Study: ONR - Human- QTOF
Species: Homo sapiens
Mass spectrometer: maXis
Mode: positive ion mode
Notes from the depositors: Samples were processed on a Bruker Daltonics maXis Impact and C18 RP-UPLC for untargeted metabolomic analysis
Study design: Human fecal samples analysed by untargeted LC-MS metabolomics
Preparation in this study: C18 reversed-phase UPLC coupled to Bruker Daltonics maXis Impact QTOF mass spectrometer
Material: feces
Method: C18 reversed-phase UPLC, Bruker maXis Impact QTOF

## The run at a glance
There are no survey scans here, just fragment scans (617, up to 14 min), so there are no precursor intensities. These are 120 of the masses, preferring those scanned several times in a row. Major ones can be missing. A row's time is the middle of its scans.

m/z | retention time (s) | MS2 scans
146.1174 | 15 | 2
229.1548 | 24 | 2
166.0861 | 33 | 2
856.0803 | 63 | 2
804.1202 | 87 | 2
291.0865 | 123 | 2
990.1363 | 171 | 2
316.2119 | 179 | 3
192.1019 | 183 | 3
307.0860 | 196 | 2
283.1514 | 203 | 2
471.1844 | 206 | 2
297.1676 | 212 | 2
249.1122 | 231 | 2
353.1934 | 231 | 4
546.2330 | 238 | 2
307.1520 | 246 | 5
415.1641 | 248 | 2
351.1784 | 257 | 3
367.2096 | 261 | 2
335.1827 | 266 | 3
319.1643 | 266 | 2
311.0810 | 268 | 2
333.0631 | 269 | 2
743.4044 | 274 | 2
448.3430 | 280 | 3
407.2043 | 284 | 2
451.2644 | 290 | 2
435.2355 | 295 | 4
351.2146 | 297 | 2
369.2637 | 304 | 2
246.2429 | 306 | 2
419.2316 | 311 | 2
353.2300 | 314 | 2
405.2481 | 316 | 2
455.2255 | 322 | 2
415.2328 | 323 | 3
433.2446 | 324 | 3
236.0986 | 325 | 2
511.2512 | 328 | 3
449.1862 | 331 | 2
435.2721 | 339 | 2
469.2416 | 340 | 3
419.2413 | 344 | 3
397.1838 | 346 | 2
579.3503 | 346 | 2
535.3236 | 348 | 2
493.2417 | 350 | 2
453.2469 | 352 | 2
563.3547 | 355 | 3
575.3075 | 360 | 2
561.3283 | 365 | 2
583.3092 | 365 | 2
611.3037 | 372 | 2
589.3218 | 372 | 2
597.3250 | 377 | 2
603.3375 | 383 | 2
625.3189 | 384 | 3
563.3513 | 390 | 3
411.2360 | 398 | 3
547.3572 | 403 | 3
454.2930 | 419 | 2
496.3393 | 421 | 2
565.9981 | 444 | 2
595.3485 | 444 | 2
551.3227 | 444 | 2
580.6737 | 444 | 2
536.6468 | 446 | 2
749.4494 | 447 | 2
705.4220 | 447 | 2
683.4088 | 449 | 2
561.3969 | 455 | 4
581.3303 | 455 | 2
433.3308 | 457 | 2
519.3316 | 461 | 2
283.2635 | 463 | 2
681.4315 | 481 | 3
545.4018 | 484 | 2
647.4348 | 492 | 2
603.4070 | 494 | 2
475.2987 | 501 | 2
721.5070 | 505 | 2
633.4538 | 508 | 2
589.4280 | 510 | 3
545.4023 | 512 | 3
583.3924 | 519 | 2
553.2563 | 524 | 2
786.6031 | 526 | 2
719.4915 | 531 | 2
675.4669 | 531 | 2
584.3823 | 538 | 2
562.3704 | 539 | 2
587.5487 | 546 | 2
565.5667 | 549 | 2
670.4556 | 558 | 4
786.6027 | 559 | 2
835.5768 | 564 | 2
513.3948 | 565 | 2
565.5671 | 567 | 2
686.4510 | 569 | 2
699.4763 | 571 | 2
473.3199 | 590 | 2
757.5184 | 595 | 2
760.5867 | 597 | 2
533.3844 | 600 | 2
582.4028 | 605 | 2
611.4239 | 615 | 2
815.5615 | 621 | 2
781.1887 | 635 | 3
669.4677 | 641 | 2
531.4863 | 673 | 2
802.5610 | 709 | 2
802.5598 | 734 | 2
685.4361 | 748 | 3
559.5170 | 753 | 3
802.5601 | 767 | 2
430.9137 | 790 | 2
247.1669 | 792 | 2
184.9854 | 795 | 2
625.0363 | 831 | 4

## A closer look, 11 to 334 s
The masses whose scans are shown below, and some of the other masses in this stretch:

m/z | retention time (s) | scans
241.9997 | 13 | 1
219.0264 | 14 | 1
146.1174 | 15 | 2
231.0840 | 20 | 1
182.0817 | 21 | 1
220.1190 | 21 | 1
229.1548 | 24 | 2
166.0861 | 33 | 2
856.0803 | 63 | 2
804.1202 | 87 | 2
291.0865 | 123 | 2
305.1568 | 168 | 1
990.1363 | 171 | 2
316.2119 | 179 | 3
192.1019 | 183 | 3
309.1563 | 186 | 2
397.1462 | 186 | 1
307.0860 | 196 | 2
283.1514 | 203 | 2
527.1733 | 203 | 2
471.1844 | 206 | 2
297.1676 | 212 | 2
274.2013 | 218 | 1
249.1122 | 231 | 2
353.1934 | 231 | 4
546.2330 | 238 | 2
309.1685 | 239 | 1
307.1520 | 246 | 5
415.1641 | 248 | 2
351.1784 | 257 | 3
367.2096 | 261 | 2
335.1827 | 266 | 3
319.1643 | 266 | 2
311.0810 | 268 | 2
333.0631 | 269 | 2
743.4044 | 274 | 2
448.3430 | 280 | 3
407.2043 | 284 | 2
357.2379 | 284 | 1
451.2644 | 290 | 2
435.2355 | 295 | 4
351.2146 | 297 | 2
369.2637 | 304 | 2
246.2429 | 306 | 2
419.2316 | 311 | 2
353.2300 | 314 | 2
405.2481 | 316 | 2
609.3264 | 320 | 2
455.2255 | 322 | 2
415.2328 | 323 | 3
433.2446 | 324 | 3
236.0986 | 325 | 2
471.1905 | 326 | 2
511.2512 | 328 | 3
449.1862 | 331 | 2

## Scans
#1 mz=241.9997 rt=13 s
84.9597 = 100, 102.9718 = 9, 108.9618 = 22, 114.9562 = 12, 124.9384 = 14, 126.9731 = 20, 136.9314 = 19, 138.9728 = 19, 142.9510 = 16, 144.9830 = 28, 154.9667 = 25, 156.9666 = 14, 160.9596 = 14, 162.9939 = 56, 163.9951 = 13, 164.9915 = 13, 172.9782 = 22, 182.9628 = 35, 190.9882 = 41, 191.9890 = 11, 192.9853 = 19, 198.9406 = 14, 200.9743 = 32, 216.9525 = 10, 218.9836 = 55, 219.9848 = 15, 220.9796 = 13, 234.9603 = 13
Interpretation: Reads as inorganic or metal-containing ion. Confidence 0.80.

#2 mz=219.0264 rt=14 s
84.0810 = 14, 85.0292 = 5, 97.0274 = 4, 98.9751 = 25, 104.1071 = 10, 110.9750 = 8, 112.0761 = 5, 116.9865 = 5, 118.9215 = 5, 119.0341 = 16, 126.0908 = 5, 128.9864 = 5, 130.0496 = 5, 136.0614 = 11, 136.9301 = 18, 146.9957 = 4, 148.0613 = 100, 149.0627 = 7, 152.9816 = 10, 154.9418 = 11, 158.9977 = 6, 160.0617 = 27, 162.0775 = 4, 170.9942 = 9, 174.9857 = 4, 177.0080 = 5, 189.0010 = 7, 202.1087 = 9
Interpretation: Small ions: 130.0496 C5H8NO3+.

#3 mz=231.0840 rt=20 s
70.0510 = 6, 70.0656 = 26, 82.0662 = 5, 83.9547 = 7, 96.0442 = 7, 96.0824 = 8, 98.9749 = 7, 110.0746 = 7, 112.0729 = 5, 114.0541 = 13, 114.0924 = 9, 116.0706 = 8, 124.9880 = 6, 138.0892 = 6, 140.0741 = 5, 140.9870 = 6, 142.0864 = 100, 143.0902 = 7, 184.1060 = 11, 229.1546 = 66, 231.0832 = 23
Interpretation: Small ions: 114.0541 C5H8NO2+, 96.0442 C5H6NO+, 70.0656 C4H8N+. Often a marker: 70.0656 (proline immonium); isomers are possible.

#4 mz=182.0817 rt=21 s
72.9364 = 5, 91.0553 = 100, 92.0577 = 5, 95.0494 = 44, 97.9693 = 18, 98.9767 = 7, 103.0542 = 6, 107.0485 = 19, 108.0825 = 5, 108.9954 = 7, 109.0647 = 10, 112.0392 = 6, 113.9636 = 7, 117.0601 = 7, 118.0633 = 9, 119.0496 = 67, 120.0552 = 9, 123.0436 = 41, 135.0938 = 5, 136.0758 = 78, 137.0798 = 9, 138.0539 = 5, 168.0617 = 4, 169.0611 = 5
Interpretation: Likely Tyrosine, NC(Cc1ccc(O)cc1)C(=O)O (C9H11NO3, [M+H]+). Confidence 0.86.
Chance of each structure for C9H11NO3 [M+H]+:
- 0.86 Tyrosine, NC(Cc1ccc(O)cc1)C(=O)O
- 0.14 other
Peak assignments:
- 95.0494 C6H7O+ (*c1ccc(O)cc1)
- 103.0542 C8H7+
- 107.0485 C7H7O+ hydroxybenzyl
- 109.0647 C7H9O+ (*Cc1ccc(O)cc1)
- 112.0392 C5H6NO2+
- 119.0496 C8H7O+
- 123.0436 C7H7O2+
- 136.0758 C8H10NO+ tyrosine immonium
- 138.0539 C7H8NO2+

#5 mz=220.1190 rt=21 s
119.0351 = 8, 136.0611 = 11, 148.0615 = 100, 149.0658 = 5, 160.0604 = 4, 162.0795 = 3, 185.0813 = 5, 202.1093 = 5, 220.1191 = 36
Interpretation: [M+H]+ of C10H13N5O; best candidate, uncertain: Zeatin, CC(=CCNc1nc[nH]c2ncnc1-2)CO. Confidence 0.58.
Chance of each structure for C10H13N5O [M+H]+:
- 0.58 Zeatin, CC(=CCNc1nc[nH]c2ncnc1-2)CO
- 0.09 3-ethyl-1-(7H-purin-6-yl)azetidin-3-ol, CCC1(O)CN(c2ncnc3nc[nH]c23)C1
- 0.33 other
Peak assignments:
- 119.0351 C5H3N4+
- 136.0611 C5H6N5+
- 148.0615 C6H6N5+
- 185.0813 C10H9N4+
- 202.1093 C10H12N5+
- 220.1191 C10H14N5O+ precursor

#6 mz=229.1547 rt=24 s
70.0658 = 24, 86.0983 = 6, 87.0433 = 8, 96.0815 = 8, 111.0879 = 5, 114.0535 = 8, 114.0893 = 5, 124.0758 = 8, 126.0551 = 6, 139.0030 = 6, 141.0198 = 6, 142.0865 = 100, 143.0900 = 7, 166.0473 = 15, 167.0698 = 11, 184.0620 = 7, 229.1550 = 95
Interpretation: The ion is C11H21N2O3+. A better scan would help confirm this. Confidence 0.97.
Peak assignments:
- 70.0658 C4H8N+
- 87.0433 C4H7O2+
- 96.0815 C6H10N+
- 124.0758 C7H10NO+
- 126.0551 C6H8NO2+
- 142.0865 C7H12NO2+
- 229.1550 C11H21N2O3+ precursor

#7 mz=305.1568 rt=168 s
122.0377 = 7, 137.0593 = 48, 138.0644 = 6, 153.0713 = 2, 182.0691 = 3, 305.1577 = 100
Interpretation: Likely Hexaethylene glycol, OCCOCCOCCOCCOCCOCCO (C12H26O7, [M+Na]+). This ion alone may not settle the call. Confidence 0.78.
Peak assignments:
- 137.0593 C8H9O2+
- 305.1577 C12H26NaO7+ precursor

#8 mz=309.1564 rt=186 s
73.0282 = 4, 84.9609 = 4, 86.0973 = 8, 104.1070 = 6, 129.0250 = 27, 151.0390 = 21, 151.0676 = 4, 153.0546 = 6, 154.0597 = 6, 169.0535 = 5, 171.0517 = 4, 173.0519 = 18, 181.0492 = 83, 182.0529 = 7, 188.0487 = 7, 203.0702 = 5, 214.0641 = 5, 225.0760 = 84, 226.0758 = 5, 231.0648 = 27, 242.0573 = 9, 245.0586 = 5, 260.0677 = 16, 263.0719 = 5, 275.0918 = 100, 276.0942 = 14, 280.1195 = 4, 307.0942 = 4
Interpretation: Small ions: 104.1070 C5H14NO+.

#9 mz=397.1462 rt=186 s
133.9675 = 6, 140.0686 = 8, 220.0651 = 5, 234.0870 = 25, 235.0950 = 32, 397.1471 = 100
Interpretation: Best ion formula, uncertain: C17H26NaO9+. A better scan would help confirm this.

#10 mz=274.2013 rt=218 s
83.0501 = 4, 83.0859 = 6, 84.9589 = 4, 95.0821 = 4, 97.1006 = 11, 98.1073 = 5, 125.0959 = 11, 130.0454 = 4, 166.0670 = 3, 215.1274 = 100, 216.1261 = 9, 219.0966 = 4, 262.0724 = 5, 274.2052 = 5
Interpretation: Precursor loses C3H9N to 215.1274. Tentative formulas, best first: C14H28NO4+, score 0.73. Under C14H28NO4+: assigned ions: 215.1274 C11H19O4+, 125.0959 C8H13O+, 97.1006 C7H13+, 83.0859 C6H11+.

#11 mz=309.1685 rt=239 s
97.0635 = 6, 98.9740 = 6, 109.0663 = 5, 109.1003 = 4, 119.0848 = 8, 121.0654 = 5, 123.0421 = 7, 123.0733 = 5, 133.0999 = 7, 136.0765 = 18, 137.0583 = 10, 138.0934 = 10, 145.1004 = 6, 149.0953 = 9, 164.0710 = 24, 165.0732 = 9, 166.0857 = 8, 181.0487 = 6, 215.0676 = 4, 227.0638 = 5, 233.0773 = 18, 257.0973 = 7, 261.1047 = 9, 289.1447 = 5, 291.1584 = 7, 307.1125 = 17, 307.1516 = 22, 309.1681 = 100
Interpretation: Precursor loses H2O to 291.1584. Small ions: 145.1004 C11H13+, 119.0848 C9H11+, 109.1003 C8H13+.

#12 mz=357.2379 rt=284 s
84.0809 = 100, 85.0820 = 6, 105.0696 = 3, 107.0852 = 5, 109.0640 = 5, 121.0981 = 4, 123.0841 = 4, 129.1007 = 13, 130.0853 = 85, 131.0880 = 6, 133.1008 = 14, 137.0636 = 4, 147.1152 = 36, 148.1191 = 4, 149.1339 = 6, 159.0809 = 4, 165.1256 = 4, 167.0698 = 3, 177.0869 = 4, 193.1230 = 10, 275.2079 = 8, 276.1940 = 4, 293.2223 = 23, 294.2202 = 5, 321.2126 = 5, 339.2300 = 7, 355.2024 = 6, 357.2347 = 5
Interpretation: Precursor loses CH2O2 + H2O to 293.2223. Small ions: 133.1008 C10H13+, 107.0852 C8H11+, 84.0809 C5H10N+. Often a marker: 84.0809 (lysine or pipecolate immonium); isomers are possible.

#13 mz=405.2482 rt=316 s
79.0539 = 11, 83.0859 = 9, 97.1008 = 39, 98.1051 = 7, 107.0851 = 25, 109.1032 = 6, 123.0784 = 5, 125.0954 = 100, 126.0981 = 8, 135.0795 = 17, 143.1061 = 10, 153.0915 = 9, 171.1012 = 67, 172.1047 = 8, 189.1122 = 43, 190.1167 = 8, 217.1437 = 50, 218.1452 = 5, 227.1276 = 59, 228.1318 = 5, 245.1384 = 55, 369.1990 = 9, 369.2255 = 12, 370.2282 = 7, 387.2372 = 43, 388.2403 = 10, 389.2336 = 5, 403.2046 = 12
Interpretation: Best ion formula, uncertain: C20H37O8+.
Peak assignments:
- 79.0539 C6H7+
- 83.0859 C6H11+
- 97.1008 C7H13+
- 107.0851 C8H11+
- 125.0954 C8H13O+
- 135.0795 C9H11O+
- 143.1061 C8H15O2+
- 153.0915 C9H13O2+
- 171.1012 C9H15O3+
- 189.1122 C9H17O4+
- 217.1437 C11H21O4+
- 227.1276 C12H19O4+
- 245.1384 C12H21O5+
- 369.2255 C20H33O6+
- 387.2372 C20H35O7+

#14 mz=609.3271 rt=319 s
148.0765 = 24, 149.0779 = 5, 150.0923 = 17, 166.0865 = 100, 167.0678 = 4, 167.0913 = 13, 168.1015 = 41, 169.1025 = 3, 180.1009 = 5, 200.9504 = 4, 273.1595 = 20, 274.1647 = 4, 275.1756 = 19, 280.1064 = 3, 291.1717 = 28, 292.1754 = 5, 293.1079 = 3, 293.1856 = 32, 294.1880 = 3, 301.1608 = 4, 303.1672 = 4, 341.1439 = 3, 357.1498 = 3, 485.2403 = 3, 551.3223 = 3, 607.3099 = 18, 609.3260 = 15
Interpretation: Likely formula C33H44N4O7 ([M+H]+, ion C33H45N4O7+). Confidence 0.87.
Chance of each structure for C33H44N4O7 [M+H]+:
- 0.10 CCC1=C(C)C(Cc2[nH]c(Cc3[nH]c(CC4NC(=O)C(C)=C4CCO)c(C)c3CCC(=O)O)c(CCC(=O)O)c2C)NC1=O
- 0.90 other
Peak assignments:
- 148.0765 C9H10NO+
- 166.0865 C9H12NO2+
- 168.1015 C9H14NO2+
- 180.1009 C10H14NO2+
- 273.1595 C16H21N2O2+
- 275.1756 C16H23N2O2+
- 291.1717 C19H21N3+•
- 293.1856 C16H25N2O3+
- 609.3260 C33H45N4O7+ precursor

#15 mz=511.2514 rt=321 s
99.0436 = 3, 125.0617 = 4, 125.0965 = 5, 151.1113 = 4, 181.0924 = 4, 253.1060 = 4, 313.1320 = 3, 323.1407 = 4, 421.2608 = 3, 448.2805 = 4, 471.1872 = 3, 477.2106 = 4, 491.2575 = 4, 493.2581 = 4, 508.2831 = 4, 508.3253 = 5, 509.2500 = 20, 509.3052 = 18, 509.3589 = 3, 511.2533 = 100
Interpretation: Best ion formula, uncertain: C24H40NaO10+. A better scan would help confirm this.

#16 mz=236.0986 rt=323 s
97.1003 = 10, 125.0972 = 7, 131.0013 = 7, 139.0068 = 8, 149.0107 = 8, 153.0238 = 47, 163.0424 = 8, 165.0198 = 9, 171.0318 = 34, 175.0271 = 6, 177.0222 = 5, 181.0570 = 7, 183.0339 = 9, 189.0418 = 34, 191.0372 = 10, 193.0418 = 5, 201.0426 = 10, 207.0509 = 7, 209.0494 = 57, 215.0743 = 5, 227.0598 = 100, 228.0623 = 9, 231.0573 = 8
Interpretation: Probably not a sample metabolite as such: calcium adduct ion, CaC8H22NO2S+. Confidence 0.66.

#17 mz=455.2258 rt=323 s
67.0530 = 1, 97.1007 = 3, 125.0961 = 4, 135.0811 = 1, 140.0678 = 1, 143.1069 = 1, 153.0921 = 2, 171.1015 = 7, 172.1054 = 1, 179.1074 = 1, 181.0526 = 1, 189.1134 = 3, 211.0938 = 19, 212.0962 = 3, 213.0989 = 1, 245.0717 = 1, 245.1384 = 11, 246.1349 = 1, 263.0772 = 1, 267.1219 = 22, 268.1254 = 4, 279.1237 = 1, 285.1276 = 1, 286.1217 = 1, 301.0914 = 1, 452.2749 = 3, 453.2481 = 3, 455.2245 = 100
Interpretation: Best ion formula, uncertain: C21H36NaO9+.
Peak assignments:
- 97.1007 C7H13+
- 125.0961 C8H13O+
- 135.0811 C9H11O+
- 143.1069 C8H15O2+
- 171.1015 C9H15O3+
- 179.1074 C11H15O2+
- 211.0938 C9H16NaO4+
- 245.1384 C12H21O5+
- 267.1219 C14H19O5+
- 301.0914 C13H17O8+
- 455.2245 C21H36NaO9+ precursor

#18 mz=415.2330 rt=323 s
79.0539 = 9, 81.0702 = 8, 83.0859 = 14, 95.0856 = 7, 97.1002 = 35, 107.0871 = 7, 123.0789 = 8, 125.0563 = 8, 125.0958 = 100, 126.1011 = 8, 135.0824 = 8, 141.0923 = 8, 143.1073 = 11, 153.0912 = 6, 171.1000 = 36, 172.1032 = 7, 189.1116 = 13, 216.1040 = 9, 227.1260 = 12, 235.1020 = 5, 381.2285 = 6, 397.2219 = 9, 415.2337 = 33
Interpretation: Best ion formula, uncertain: C21H35O8+.
Peak assignments:
- 79.0539 C6H7+
- 81.0702 C6H9+
- 83.0859 C6H11+
- 95.0856 C7H11+
- 97.1002 C7H13+
- 125.0958 C8H13O+
- 143.1073 C8H15O2+
- 153.0912 C9H13O2+
- 189.1116 C9H17O4+
- 397.2219 C21H33O7+
- 415.2337 C21H35O8+ precursor

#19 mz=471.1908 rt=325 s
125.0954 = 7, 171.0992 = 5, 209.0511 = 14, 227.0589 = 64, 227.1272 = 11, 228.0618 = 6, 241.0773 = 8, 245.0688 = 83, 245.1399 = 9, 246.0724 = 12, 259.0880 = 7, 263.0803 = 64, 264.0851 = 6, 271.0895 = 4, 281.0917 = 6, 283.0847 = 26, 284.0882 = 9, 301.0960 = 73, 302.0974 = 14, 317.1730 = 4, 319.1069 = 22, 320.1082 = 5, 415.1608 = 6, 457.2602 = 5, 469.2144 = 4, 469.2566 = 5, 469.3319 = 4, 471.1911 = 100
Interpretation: Tentative formulas, best first: C20H31N4O7S+, score 0.13.

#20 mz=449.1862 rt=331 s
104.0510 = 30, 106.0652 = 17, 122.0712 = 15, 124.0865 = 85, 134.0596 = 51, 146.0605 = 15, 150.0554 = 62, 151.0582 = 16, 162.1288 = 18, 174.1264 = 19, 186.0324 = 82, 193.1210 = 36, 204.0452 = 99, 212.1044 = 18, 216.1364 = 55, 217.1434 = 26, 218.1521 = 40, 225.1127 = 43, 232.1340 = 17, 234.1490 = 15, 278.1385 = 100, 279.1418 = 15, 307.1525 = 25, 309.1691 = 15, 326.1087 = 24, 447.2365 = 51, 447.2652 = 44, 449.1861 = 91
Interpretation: Small ions: 124.0865 C6H10N3+, 122.0712 C6H8N3+, 106.0652 C7H8N+.

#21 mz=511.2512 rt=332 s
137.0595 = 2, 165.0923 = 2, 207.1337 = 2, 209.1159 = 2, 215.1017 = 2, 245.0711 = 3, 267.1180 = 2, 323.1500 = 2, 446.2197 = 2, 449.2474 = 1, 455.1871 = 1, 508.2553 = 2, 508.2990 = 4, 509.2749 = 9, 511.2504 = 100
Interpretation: Best ion formula, uncertain: C24H40NaO10+. A better scan would help confirm this.

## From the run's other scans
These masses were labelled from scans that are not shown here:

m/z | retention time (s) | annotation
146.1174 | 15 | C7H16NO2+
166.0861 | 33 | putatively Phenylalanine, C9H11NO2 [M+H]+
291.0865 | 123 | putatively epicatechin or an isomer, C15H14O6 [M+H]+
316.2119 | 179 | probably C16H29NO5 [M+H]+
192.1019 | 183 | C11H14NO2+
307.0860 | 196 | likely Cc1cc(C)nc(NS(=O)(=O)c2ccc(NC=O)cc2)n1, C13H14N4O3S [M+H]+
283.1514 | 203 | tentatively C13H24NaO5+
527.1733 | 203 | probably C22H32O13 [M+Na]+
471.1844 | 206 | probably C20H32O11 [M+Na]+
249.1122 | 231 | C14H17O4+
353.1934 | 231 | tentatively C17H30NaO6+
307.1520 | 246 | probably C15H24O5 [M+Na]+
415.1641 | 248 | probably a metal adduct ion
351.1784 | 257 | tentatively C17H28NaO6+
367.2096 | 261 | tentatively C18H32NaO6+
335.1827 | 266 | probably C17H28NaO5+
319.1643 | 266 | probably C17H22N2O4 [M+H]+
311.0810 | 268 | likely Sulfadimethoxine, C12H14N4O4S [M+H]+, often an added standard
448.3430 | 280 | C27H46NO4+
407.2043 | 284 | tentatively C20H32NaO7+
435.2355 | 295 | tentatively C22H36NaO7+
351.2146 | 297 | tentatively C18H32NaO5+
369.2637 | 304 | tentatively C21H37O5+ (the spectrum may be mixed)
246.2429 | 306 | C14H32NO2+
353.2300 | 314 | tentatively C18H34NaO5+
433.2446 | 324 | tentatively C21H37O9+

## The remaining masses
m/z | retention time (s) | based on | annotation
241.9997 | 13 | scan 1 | probably an inorganic or metal-containing ion
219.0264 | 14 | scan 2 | unknown
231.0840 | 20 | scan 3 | unknown
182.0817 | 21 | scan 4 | likely Tyrosine, C9H11NO3 [M+H]+
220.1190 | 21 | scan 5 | tentatively Zeatin, C10H13N5O [M+H]+
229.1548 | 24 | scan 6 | probably C11H21N2O3+
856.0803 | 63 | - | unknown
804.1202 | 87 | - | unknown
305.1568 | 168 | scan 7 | likely Hexaethylene glycol, C12H26O7 [M+Na]+, usually a lab contaminant
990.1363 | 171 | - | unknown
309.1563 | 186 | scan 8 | unknown
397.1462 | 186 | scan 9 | tentatively C17H26NaO9+
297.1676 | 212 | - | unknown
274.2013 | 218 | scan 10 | unknown
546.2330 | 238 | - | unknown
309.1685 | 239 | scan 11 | unknown
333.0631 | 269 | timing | probably [M+Na]+ of the molecule that gives 311.0810 (likely Sulfadimethoxine), often an added standard
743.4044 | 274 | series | probably an ethoxylated polymer, one of a series 44.026 Da apart in neutral mass
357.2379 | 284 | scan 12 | unknown
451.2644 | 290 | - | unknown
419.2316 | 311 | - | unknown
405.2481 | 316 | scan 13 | tentatively C20H37O8+
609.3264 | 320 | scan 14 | probably C33H44N4O7 [M+H]+
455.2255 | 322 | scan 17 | tentatively C21H36NaO9+
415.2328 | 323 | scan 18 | tentatively C21H35O8+
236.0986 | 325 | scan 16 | probably a calcium adduct ion
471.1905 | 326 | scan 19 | unknown
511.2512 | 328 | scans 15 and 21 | tentatively C24H40NaO10+
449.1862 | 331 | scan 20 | unknown

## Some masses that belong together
- At 268 s, 2 masses probably come from one molecule, likely Sulfadimethoxine (C12H14N4O4S), often an added standard: 311.0810 [M+H]+ and 333.0631 [M+Na]+.